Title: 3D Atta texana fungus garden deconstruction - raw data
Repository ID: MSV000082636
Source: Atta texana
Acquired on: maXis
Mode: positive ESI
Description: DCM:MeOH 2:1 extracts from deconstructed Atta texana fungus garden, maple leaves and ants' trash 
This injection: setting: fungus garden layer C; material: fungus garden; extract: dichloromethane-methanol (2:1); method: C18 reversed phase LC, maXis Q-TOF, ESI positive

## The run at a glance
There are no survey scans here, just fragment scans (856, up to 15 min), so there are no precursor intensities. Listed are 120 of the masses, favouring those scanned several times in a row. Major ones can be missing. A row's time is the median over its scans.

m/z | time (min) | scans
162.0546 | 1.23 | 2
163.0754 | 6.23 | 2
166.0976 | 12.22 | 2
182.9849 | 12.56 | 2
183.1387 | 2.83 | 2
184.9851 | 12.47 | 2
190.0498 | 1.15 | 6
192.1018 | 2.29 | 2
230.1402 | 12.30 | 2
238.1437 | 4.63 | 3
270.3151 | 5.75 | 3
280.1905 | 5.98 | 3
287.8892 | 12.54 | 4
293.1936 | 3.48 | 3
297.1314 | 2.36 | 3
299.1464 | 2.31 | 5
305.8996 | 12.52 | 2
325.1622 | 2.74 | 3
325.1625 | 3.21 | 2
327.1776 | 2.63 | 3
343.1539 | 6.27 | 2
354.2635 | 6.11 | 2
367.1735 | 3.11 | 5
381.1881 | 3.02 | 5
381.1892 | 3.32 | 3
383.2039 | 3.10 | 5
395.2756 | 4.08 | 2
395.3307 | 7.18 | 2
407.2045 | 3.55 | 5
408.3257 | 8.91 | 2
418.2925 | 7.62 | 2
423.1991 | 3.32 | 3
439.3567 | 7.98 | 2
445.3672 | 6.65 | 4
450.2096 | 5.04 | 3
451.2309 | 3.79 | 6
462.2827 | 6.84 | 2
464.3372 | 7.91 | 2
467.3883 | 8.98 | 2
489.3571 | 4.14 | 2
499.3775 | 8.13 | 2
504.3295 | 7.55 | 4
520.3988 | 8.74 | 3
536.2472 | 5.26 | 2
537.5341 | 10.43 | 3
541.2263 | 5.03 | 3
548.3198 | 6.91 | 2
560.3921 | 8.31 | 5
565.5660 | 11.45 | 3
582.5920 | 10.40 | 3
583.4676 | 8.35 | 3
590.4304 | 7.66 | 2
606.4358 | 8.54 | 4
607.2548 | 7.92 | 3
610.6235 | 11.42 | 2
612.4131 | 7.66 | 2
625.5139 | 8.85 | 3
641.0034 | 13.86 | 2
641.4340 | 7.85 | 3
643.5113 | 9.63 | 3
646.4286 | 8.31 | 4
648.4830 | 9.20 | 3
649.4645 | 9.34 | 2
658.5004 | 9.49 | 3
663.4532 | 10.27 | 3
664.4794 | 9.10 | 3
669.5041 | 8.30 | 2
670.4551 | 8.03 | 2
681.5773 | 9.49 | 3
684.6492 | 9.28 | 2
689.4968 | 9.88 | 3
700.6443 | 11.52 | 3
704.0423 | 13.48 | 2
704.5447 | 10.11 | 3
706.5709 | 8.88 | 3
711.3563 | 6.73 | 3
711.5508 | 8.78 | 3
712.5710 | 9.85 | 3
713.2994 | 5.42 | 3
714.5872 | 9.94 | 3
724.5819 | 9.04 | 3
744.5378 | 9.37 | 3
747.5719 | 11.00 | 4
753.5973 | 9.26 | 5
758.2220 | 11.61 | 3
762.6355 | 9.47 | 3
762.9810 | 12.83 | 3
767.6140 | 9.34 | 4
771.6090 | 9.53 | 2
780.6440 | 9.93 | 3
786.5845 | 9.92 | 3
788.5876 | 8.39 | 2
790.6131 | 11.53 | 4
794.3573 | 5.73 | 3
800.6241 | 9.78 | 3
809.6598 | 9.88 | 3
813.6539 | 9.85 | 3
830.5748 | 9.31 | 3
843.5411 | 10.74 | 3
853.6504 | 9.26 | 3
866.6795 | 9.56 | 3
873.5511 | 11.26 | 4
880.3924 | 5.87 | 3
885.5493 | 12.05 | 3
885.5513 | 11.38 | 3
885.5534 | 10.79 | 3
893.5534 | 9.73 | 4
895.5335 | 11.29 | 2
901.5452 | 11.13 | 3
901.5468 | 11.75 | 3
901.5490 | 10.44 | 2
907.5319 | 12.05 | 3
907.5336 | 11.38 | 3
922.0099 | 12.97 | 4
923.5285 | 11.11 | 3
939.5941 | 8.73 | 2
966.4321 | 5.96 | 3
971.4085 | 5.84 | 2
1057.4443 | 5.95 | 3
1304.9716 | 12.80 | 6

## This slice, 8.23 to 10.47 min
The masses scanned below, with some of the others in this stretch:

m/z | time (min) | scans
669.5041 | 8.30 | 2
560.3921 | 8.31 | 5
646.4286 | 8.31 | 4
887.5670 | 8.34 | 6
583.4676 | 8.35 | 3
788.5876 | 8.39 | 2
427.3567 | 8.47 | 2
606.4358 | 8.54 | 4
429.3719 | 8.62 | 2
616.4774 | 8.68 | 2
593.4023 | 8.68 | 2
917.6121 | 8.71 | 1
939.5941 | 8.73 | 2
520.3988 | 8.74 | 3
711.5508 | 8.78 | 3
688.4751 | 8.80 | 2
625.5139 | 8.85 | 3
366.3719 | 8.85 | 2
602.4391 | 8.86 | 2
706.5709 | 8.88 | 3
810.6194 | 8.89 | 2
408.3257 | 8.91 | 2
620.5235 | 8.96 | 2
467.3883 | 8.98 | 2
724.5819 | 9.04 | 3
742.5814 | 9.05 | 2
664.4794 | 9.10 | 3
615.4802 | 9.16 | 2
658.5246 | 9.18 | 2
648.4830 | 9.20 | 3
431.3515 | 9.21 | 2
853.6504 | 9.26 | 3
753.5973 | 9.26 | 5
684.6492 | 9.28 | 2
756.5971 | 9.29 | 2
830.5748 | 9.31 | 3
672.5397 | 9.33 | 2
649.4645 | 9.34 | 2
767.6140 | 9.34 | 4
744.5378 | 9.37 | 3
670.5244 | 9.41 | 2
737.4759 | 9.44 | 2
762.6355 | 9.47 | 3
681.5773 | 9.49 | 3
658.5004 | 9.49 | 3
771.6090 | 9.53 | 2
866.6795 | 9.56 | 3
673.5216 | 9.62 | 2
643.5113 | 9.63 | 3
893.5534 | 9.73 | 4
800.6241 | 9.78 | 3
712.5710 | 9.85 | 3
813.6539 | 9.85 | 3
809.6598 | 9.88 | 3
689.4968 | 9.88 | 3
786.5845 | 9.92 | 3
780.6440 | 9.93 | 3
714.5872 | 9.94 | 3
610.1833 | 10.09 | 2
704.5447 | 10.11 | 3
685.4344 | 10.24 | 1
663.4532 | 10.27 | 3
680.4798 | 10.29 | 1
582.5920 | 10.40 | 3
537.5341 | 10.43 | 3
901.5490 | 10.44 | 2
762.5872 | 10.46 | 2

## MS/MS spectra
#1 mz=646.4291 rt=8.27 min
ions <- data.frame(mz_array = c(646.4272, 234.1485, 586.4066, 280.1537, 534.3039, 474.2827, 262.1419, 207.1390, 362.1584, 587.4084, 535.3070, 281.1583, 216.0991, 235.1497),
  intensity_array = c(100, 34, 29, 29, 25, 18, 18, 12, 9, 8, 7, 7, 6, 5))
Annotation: Ion formula probably C35H61NNaO8+. This scan alone may not settle the call. (p = 0.73).
Assigned peaks: 216.0991 C11H15NNaO2+; 234.1485 C14H20NO2+; 262.1419 C13H21NNaO3+; 280.1537 C15H22NO4+; 362.1584 C17H25NNaO6+; 474.2827 C25H41NNaO6+; 534.3039 C27H45NNaO8+; 586.4066 C33H57NNaO6+ (loss of C2H4O2); 646.4272 C35H61NNaO8+ (precursor)

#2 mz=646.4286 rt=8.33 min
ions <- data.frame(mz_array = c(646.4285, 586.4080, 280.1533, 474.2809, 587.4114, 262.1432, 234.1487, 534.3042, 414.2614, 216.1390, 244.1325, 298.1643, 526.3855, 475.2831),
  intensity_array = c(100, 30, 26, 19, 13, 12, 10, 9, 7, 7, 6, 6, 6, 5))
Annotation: Ion formula probably C35H61NNaO8+. (p = 0.69).
Assigned peaks: 216.1390 C14H18NO+; 234.1487 C14H20NO2+; 244.1325 C15H18NO2+; 262.1432 C15H20NO3+; 280.1533 C15H22NO4+; 298.1643 C15H24NO5+; 414.2614 C23H37NNaO4+; 474.2809 C25H41NNaO6+; 526.3855 C31H53NNaO4+; 534.3042 C27H45NNaO8+; 586.4080 C33H57NNaO6+ (loss of C2H4O2); 646.4285 C35H61NNaO8+ (precursor)

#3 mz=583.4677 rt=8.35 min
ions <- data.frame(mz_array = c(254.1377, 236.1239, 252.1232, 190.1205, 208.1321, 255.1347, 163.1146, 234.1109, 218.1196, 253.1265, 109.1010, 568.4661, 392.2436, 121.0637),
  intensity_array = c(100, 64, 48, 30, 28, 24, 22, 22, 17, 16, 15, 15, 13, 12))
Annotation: Small ions: 109.1010 C8H13+. Formula: undetermined. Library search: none.

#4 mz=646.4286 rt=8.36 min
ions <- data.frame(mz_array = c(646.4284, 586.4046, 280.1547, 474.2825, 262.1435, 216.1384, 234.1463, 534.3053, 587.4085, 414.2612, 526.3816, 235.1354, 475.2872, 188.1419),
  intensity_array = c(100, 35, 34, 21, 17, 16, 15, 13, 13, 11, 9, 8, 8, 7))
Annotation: Ion formula probably C35H61NNaO8+. (p = 0.69).
Assigned peaks: 216.1384 C14H18NO+; 234.1463 C12H21NNaO2+; 235.1354 C17H17N+•; 262.1435 C15H20NO3+; 280.1547 C15H22NO4+; 414.2612 C23H37NNaO4+; 474.2825 C25H41NNaO6+; 534.3053 C27H45NNaO8+; 586.4046 C33H57NNaO6+ (loss of C2H4O2); 646.4284 C35H61NNaO8+ (precursor)

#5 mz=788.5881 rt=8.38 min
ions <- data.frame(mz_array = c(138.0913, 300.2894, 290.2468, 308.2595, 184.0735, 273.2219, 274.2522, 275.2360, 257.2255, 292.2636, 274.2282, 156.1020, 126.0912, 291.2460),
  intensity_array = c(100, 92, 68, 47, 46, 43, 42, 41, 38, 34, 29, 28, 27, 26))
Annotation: Small ions: 156.1020 C8H14NO2+, 138.0913 C8H12NO+, 126.0912 C7H12NO+. Formula: undetermined. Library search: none.

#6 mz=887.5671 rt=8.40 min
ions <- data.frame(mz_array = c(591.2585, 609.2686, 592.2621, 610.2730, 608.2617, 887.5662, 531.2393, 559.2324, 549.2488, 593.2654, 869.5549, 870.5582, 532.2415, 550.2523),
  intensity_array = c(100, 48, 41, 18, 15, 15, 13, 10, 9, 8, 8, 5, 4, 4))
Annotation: Ion formula probably C55H75N4O6+. This ion alone may not settle the call. (p = 0.60).
Assigned peaks: 531.2393 C33H31N4O3+; 549.2488 C33H33N4O4+; 559.2324 C34H31N4O4+; 591.2585 C35H35N4O5+; 608.2617 C35H36N4O6+•; 609.2686 C35H37N4O6+; 869.5549 C55H73N4O5+ (loss of H2O); 887.5662 C55H75N4O6+ (precursor)

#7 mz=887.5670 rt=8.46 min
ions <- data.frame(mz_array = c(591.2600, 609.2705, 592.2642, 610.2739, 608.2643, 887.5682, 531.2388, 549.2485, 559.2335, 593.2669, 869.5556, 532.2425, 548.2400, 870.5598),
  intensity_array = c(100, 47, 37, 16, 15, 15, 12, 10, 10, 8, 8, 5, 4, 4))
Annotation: Ion formula probably C55H75N4O6+. This ion alone may not settle the call. (p = 0.56).
Assigned peaks: 531.2388 C33H31N4O3+; 548.2400 C35H34NO5+; 549.2485 C33H33N4O4+; 559.2335 C34H31N4O4+; 591.2600 C35H35N4O5+; 608.2643 C35H36N4O6+•; 609.2705 C35H37N4O6+; 869.5556 C55H73N4O5+ (loss of H2O); 887.5682 C55H75N4O6+ (precursor)

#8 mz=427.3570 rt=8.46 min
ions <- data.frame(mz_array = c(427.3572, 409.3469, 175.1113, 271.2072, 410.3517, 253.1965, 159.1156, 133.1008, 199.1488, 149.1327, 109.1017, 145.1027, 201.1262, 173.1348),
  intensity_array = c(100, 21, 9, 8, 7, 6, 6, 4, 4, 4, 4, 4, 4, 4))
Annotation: Composition C29H47O2+; not identified further. This scan alone may not settle the call. (p = 0.95).
Ranked candidates for C29H46O2 [M+H]+: CC(C)=CCCC(C)C1CC(O)C2C3CC=C4C(C)(CCC(O)C45CC5)C3CCC12C, p=13%; 7-Oxostigmasterol, CCC(C=CC(C)C1CCC2C3C(=O)C=C4CC(O)CCC4(C)C3CCC12C)C(C)C, p=7%; CC(C)=CCCC(C)C1C(O)CC2C3CC=C4C(C)(CCC(O)C45CC5)C3CCC21C, p=6%; 24-vinyloxy-cholest-5,23Z-dien-3beta-ol, C=COC(=CCC(C)C1CCC2C3CC=C4CC(O)CCC4(C)C3CCC12C)C(C)C, p=4%; CC(C)C(=O)CCC(C)C1CCC2C3CC=C4C(C)(CCC(O)C45CC5)C3CCC12C, p=4%; not listed, p=66%
Assigned peaks: 109.1017 C8H13+; 133.1008 C10H13+; 149.1327 C11H17+; 175.1113 C12H15O+; 199.1488 C15H19+; 201.1262 C14H17O+; 409.3469 C29H45O+ (loss of H2O); 427.3572 C29H47O2+ (precursor)

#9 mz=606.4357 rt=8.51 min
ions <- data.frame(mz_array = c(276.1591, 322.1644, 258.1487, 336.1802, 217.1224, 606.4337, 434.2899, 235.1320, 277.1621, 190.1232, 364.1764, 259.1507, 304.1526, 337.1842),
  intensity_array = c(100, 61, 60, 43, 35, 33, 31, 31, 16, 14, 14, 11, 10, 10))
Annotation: Ion formula probably C35H60NO7+. This scan alone may not settle the call. (p = 0.71).
Assigned peaks: 190.1232 C12H16NO+; 217.1224 C14H17O2+; 235.1320 C14H19O3+; 258.1487 C16H20NO2+; 276.1591 C16H22NO3+; 304.1526 C17H22NO4+; 322.1644 C17H24NO5+; 336.1802 C18H26NO5+; 364.1764 C19H26NO6+; 434.2899 C25H40NO5+; 606.4337 C35H60NO7+ (precursor)

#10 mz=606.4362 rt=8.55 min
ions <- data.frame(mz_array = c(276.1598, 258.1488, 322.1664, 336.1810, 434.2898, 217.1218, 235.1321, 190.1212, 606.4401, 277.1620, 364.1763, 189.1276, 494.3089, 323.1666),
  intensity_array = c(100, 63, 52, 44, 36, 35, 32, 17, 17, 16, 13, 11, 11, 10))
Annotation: Ion formula probably C35H60NO7+. This scan alone may not settle the call. (p = 0.70).
Assigned peaks: 189.1276 C13H17O+; 217.1218 C14H17O2+; 235.1321 C14H19O3+; 258.1488 C16H20NO2+; 276.1598 C16H22NO3+; 336.1810 C18H26NO5+; 364.1763 C19H26NO6+; 434.2898 C25H40NO5+; 494.3089 C27H44NO7+; 606.4401 C35H60NO7+ (precursor)

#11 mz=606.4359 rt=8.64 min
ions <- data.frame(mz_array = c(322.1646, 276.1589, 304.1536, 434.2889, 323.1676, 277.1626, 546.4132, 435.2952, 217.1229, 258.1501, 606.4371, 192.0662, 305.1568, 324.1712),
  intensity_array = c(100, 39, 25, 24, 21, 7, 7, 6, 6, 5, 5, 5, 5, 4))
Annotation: Ion formula probably C35H60NO7+. This scan alone may not settle the call. (p = 0.81).
Assigned peaks: 192.0662 C10H10NO3+; 217.1229 C14H17O2+; 276.1589 C16H22NO3+; 304.1536 C17H22NO4+; 322.1646 C17H24NO5+; 434.2889 C25H40NO5+; 546.4132 C33H56NO5+ (loss of C2H4O2); 606.4371 C35H60NO7+ (precursor)

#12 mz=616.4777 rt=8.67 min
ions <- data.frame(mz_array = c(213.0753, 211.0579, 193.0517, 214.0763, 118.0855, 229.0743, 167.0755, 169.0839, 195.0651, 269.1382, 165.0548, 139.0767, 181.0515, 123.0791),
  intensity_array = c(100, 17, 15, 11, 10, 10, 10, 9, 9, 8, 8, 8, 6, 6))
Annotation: Reads as siloxane background ion. This scan alone may not settle the call. (p = 0.93)

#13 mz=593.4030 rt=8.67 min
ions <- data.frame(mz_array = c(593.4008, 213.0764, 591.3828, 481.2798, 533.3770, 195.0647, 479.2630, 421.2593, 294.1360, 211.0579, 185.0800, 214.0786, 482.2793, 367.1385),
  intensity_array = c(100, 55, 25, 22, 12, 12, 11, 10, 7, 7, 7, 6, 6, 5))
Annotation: C32H58NaO8+; most likely C32H58O8 as [M+Na]+. No structure assigned. This scan alone may not settle the call. (p = 0.75).
Ranked candidates for C32H58O8 [M+Na]+: tris(2-ethylhexyl) 2-acetyloxypropane-1,2,3-tricarboxylate, CCCCC(CC)COC(=O)CC(CC(=O)OCC(CC)CCCC)(OC(C)=O)C(=O)OCC(CC)CCCC, p=24%; CC(=O)OC(CC(=O)OCCCCCC(C)C)(CC(=O)OCCCCCC(C)C)C(=O)OCCCCCC(C)C, p=6%; not listed, p=70%
Assigned peaks: 185.0800 C9H13O4+; 195.0647 C10H11O4+; 211.0579 C8H12NaO5+; 213.0764 C10H13O5+; 479.2630 C24H40NaO8+; 593.4008 C32H58NaO8+ (precursor)

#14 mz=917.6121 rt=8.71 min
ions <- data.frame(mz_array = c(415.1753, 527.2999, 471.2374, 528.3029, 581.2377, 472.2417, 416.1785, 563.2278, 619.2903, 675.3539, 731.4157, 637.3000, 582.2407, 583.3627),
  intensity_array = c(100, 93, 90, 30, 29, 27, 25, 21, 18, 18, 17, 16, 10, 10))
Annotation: Tentatively CC(C)(C)c1cc(CCC(=O)OCC(CO)(COC(=O)CCc2cc(C(C)(C)C)c(O)c(C(C)(C)C)c2)COC(=O)CCc2cc(C(C)(C)C)c(O)c(C(C)(C)C)c2)cc(C(C)(C)C)c1O (C56H84O10, [M+H]+). (p = 0.63).
Ranked candidates for C56H84O10 [M+H]+: CC(C)(C)c1cc(CCC(=O)OCC(CO)(COC(=O)CCc2cc(C(C)(C)C)c(O)c(C(C)(C)C)c2)COC(=O)CCc2cc(C(C)(C)C)c(O)c(C(C)(C)C)c2)cc(C(C)(C)C)c1O, p=63%; not listed, p=37%
Assigned peaks: 415.1753 C23H27O7+; 471.2374 C27H35O7+; 527.2999 C31H43O7+; 563.2278 C32H35O9+; 581.2377 C32H37O10+; 583.3627 C35H51O7+; 619.2903 C36H43O9+; 637.3000 C36H45O10+; 675.3539 C40H51O9+; 731.4157 C44H59O9+

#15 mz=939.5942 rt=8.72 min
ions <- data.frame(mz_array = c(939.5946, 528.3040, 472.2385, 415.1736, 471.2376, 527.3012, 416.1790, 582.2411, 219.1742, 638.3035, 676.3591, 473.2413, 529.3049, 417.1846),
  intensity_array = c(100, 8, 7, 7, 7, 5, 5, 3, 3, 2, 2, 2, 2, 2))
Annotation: Appears at about the same time as scan 14, and together they fit one molecule, C56H84O10, as [M+H]+ there and [M+Na]+ here. The ion is then C56H84NaO10+.
Ranked candidates for C56H84O10 [M+Na]+: CC(C)(C)c1cc(CCC(=O)OCC(CO)(COC(=O)CCc2cc(C(C)(C)C)c(O)c(C(C)(C)C)c2)COC(=O)CCc2cc(C(C)(C)C)c(O)c(C(C)(C)C)c2)cc(C(C)(C)C)c1O, p=38%; not listed, p=62%
Assigned peaks: 219.1742 C15H23O+; 416.1790 C21H29NaO7+•; 471.2376 C27H35O7+; 527.3012 C31H43O7+; 528.3040 C29H45NaO7+•; 582.2411 C30H39NaO10+•; 638.3035 C34H47NaO10+•; 939.5946 C56H84NaO10+ (precursor)

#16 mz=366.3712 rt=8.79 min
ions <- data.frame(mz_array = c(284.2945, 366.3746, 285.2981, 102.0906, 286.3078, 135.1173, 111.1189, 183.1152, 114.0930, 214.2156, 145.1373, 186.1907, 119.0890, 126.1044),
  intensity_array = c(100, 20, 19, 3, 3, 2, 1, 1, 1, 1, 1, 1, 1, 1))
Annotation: Tentatively N-cyclohexyloctadecanamide, CCCCCCCCCCCCCCCCCC(=O)NC1CCCCC1 or a related isomer (C24H47NO, [M+H]+). (p = 0.65).
Assigned peaks: 284.2945 C18H38NO+ (loss of C6H10); 366.3746 C24H48NO+ (precursor)

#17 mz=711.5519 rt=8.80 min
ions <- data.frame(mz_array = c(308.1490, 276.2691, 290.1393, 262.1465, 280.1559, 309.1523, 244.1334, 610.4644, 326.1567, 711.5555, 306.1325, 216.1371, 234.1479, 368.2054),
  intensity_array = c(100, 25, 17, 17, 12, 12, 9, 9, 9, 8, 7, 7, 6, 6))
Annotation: Ranked ion formulas (unconfirmed): C40H75N2O8+ 0.25. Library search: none.

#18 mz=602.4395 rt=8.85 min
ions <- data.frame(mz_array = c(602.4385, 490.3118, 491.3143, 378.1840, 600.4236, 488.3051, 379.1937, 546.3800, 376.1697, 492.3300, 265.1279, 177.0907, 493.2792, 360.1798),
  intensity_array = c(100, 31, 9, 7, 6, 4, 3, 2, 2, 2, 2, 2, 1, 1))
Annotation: Ion formula probably C34H61NNaO6+. This scan alone may not settle the call. (p = 0.82).
Assigned peaks: 177.0907 C11H13O2+; 490.3118 C26H45NNaO6+; 602.4385 C34H61NNaO6+ (precursor)

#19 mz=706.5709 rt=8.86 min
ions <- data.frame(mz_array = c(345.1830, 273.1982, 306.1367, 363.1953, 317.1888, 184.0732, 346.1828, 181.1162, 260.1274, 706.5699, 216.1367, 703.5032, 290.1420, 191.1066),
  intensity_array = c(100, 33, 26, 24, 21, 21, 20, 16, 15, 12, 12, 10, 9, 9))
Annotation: C39H81NO7P+; most likely C39H80NO7P as [M+H]+. No structure assigned. This scan alone may not settle the call. (p = 0.76).
Assigned peaks: 184.0732 C5H15NO4P+; 191.1066 C12H15O2+; 706.5699 C39H81NO7P+ (precursor)

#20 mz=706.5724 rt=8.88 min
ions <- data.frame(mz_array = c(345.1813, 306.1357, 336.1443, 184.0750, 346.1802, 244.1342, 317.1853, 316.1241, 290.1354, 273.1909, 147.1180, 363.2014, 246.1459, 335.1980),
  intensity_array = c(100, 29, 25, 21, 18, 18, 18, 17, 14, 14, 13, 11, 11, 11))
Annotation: C39H81NO7P+; most likely C39H80NO7P as [M+H]+. No structure assigned. This scan alone may not settle the call. (p = 0.80).
Assigned peaks: 184.0750 C12H10NO+; 244.1342 C15H18NO2+; 290.1354 C9H25NO7P+; 335.1980 C16H32O5P+; 345.1813 C17H30O5P+

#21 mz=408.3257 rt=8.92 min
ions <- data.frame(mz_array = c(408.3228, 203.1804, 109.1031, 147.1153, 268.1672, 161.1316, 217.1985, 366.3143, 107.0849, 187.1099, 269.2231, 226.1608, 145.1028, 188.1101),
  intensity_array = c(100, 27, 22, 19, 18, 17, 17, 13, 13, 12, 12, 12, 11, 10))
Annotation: Neutral losses: C2H2O to 366.3143. Small ions: 161.1316 C12H17+, 107.0849 C8H11+. Formula: undetermined. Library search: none.

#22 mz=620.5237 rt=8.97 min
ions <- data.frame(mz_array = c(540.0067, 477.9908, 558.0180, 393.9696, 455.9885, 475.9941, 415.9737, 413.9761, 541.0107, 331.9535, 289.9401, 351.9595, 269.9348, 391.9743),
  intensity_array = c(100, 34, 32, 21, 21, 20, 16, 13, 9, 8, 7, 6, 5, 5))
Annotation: Ion formula probably C38H70NO5+. Much of the strong signal is not assigned to this ion.

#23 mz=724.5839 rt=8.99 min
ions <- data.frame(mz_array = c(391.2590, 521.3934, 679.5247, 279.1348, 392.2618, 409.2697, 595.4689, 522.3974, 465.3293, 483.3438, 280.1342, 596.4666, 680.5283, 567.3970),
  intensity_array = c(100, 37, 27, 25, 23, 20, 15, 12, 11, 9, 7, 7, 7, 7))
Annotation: Ion formula probably C39H83NO8P+. This ion alone may not settle the call. (p = 0.52).
Assigned peaks: 279.1348 C12H24O5P+; 391.2590 C20H40O5P+; 409.2697 C20H42O6P+; 483.3438 C24H52O7P+; 521.3934 C28H58O6P+; 595.4689 C32H68O7P+; 596.4666 C31H67NO7P+; 679.5247 C37H76O8P+ (loss of C2H7N)

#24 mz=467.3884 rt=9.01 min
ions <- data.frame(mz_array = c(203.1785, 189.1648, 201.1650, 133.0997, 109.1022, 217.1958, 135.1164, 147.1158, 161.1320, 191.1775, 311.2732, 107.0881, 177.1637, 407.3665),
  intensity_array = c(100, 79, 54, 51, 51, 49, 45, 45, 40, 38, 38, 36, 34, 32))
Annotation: Composition C32H51O2+; not identified further. This scan alone may not settle the call.

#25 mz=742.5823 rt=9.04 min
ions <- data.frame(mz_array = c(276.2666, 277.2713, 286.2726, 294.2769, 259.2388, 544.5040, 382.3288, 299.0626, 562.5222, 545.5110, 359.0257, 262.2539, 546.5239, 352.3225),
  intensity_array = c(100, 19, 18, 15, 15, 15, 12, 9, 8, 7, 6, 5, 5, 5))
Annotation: Ion formula probably C42H80NO9+. This scan alone may not settle the call.

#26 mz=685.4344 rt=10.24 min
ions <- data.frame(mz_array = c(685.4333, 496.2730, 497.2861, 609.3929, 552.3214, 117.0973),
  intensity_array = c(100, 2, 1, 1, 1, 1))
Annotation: Ion formula probably C42H63NaO4P+. This ion alone may not settle the call.

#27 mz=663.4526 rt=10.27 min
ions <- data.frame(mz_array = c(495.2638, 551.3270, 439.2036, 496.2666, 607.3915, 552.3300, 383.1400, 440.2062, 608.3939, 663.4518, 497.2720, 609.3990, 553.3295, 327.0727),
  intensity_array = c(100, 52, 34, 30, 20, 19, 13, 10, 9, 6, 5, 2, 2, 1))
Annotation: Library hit: Tris(2,4-di-tert-butylphenyl)phosphate; C42H63O4P; [M+H]+; CC(C)(C)c1ccc(OP(=O)(Oc2ccc(C(C)(C)C)cc2C(C)(C)C)Oc2ccc(C(C)(C)C)cc2C(C)(C)C)c(C(C)(C)C)c1.
Assigned peaks: 383.1400 C22H24O4P+; 439.2036 C26H32O4P+; 495.2638 C30H40O4P+; 551.3270 C34H48O4P+; 607.3915 C38H56O4P+ (loss of C4H8); 663.4518 C42H64O4P+ (precursor)

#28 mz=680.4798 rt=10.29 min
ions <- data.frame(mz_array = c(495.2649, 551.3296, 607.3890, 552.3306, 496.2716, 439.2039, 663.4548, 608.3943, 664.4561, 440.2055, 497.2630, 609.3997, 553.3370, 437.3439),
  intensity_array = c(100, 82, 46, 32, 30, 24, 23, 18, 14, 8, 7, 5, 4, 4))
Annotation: Comes out with scan 27, and the two masses fit one molecule, C42H63O4P, as [M+H]+ there and [M+NH4]+ here. Likely Tris(2,4-di-tert-butylphenyl)phosphate, CC(C)(C)c1ccc(OP(=O)(Oc2ccc(C(C)(C)C)cc2C(C)(C)C)Oc2ccc(C(C)(C)C)cc2C(C)(C)C)c(C(C)(C)C)c1 (C42H63O4P, [M+NH4]+). (p = 0.80). Likely class: Organic phosphoric acids and derivatives.
Ranked candidates for C42H63O4P [M+NH4]+: Tris(2,4-di-tert-butylphenyl)phosphate, CC(C)(C)c1ccc(OP(=O)(Oc2ccc(C(C)(C)C)cc2C(C)(C)C)Oc2ccc(C(C)(C)C)cc2C(C)(C)C)c(C(C)(C)C)c1, p=80%; not listed, p=20%
Assigned peaks: 439.2039 C26H32O4P+; 495.2649 C30H40O4P+; 496.2716 C30H41O4P+•; 551.3296 C34H48O4P+; 607.3890 C38H56O4P+ (loss of C4H11N); 663.4548 C42H64O4P+ (loss of NH3)

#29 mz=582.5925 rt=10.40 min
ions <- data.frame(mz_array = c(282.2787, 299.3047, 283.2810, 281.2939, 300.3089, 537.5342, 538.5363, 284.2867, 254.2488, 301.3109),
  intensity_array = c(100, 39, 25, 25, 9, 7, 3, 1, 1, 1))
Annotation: [M+NH4]+ of C36H72N2O2; probably N-[2-(hexadecanoylamino)ethyl]octadecanamide, CCCCCCCCCCCCCCCCCC(=O)NCCNC(=O)CCCCCCCCCCCCCCC or a near isomer. (p = 0.71).
Assigned peaks: 281.2939 C18H37N2+; 282.2787 C18H36NO+; 299.3047 C18H39N2O+; 537.5342 C34H69N2O2+ (loss of C2H7N)

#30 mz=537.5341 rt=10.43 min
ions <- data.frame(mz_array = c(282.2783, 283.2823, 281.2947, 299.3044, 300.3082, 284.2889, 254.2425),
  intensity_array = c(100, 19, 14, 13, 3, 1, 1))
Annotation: Tentatively N-[2-(hexadecanoylamino)ethyl]hexadecanamide, CCCCCCCCCCCCCCCC(=O)NCCNC(=O)CCCCCCCCCCCCCCC or a related isomer (C34H68N2O2, [M+H]+). (p = 0.68). Likely class: Fatty Acyls.
Assigned peaks: 281.2947 C18H37N2+; 282.2783 C18H36NO+; 299.3044 C18H39N2O+

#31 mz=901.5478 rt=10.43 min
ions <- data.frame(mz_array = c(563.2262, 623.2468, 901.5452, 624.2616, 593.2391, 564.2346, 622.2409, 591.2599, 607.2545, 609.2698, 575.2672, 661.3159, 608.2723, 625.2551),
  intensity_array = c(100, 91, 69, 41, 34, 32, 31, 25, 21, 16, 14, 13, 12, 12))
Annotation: Ion formula probably C55H73N4O7+. This scan alone may not settle the call. (p = 0.71).
Assigned peaks: 563.2262 C33H31N4O5+; 564.2346 C33H32N4O5+•; 575.2672 C35H35N4O4+; 591.2599 C35H35N4O5+; 593.2391 C34H33N4O6+; 607.2545 C35H35N4O6+; 608.2723 C36H38N3O6+; 609.2698 C35H37N4O6+; 622.2409 C35H34N4O7+•; 623.2468 C35H35N4O7+; 661.3159 C42H45O7+; 901.5452 C55H73N4O7+ (precursor)

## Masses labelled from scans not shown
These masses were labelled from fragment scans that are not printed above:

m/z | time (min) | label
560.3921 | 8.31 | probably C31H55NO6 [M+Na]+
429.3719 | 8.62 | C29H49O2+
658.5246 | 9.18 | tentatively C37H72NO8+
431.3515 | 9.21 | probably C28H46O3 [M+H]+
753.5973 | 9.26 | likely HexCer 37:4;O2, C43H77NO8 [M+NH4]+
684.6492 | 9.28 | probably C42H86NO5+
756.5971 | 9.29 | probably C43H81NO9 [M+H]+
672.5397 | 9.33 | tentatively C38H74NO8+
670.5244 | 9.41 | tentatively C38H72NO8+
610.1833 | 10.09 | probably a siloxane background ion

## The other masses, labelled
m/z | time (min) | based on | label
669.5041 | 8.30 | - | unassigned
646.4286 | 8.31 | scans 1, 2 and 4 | tentatively C35H61NNaO8+
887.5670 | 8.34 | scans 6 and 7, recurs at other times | tentatively C55H75N4O6+ (perhaps background, or a peak's tail)
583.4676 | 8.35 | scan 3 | unassigned
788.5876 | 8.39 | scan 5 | unassigned
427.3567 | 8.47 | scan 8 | probably C29H47O2+
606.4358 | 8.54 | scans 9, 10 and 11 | tentatively C35H60NO7+
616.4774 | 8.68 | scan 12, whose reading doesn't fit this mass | unassigned
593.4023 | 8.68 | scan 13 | probably C32H58O8 [M+Na]+
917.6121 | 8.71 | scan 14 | tentatively CC(C)(C)c1cc(CCC(=O)OCC(CO)(COC(=O)CCc2cc(C(C)(C)C)c(O)c(C(C)(C)C)c2)COC(=O)CCc2cc(C(C)(C)C)c(O)c(C(C)(C)C)c2)cc(C(C)(C)C)c1O, C56H84O10 [M+H]+, usually a lab contaminant
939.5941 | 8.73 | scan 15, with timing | probably [M+Na]+ of the molecule that gives 917.6121 (C56H84O10), usually a lab contaminant
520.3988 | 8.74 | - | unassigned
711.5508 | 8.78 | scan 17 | unassigned
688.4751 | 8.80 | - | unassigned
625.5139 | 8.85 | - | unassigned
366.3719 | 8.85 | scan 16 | tentatively N-cyclohexyloctadecanamide or an isomer, C24H47NO [M+H]+, usually a lab contaminant
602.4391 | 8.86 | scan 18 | tentatively C34H61NNaO6+
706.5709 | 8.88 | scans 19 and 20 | probably C39H80NO7P [M+H]+
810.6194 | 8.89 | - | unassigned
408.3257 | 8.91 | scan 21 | unassigned
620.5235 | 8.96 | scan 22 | tentatively C38H70NO5+ (the spectrum may be mixed)
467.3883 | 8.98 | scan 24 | probably C32H51O2+
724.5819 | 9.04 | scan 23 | tentatively C39H83NO8P+
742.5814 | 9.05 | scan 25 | tentatively C42H80NO9+
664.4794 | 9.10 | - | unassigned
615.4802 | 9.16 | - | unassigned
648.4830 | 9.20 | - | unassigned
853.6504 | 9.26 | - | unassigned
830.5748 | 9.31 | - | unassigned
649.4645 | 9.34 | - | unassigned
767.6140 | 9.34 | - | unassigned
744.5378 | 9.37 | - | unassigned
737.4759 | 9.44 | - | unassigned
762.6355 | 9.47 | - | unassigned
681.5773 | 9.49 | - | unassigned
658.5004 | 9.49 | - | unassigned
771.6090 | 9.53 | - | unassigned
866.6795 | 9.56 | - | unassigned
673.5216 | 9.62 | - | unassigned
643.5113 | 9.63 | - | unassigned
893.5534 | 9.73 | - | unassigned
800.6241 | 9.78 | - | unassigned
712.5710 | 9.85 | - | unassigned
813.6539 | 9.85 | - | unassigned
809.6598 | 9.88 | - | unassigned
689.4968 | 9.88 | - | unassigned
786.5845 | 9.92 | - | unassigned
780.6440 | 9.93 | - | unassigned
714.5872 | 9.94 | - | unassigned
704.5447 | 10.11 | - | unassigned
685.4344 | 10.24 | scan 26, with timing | probably [M+Na]+ of the molecule that gives 663.4532 (putatively Tris(2,4-di-tert-butylphenyl)phosphate), usually a lab contaminant
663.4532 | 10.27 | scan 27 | putatively Tris(2,4-di-tert-butylphenyl)phosphate, C42H63O4P [M+H]+, usually a lab contaminant
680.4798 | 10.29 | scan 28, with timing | probably [M+NH4]+ of the molecule that gives 663.4532 (putatively Tris(2,4-di-tert-butylphenyl)phosphate), usually a lab contaminant
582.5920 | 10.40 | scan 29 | likely N-[2-(hexadecanoylamino)ethyl]octadecanamide or an isomer, C36H72N2O2 [M+NH4]+, usually a lab contaminant
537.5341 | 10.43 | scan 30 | tentatively N-[2-(hexadecanoylamino)ethyl]hexadecanamide or an isomer, C34H68N2O2 [M+H]+, usually a lab contaminant
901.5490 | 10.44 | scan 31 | tentatively C55H73N4O7+
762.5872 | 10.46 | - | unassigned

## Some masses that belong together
- At 8.71 min, 2 masses probably come from one molecule, tentatively CC(C)(C)c1cc(CCC(=O)OCC(CO)(COC(=O)CCc2cc(C(C)(C)C)c(O)c(C(C)(C)C)c2)COC(=O)CCc2cc(C(C)(C)C)c(O)c(C(C)(C)C)c2)cc(C(C)(C)C)c1O (C56H84O10), usually a lab contaminant: 917.6121 [M+H]+ and 939.5941 [M+Na]+.
- At 10.27 min, 3 masses probably come from one molecule, putatively Tris(2,4-di-tert-butylphenyl)phosphate (C42H63O4P), usually a lab contaminant: 663.4532 [M+H]+, 685.4344 [M+Na]+ and 680.4798 [M+NH4]+.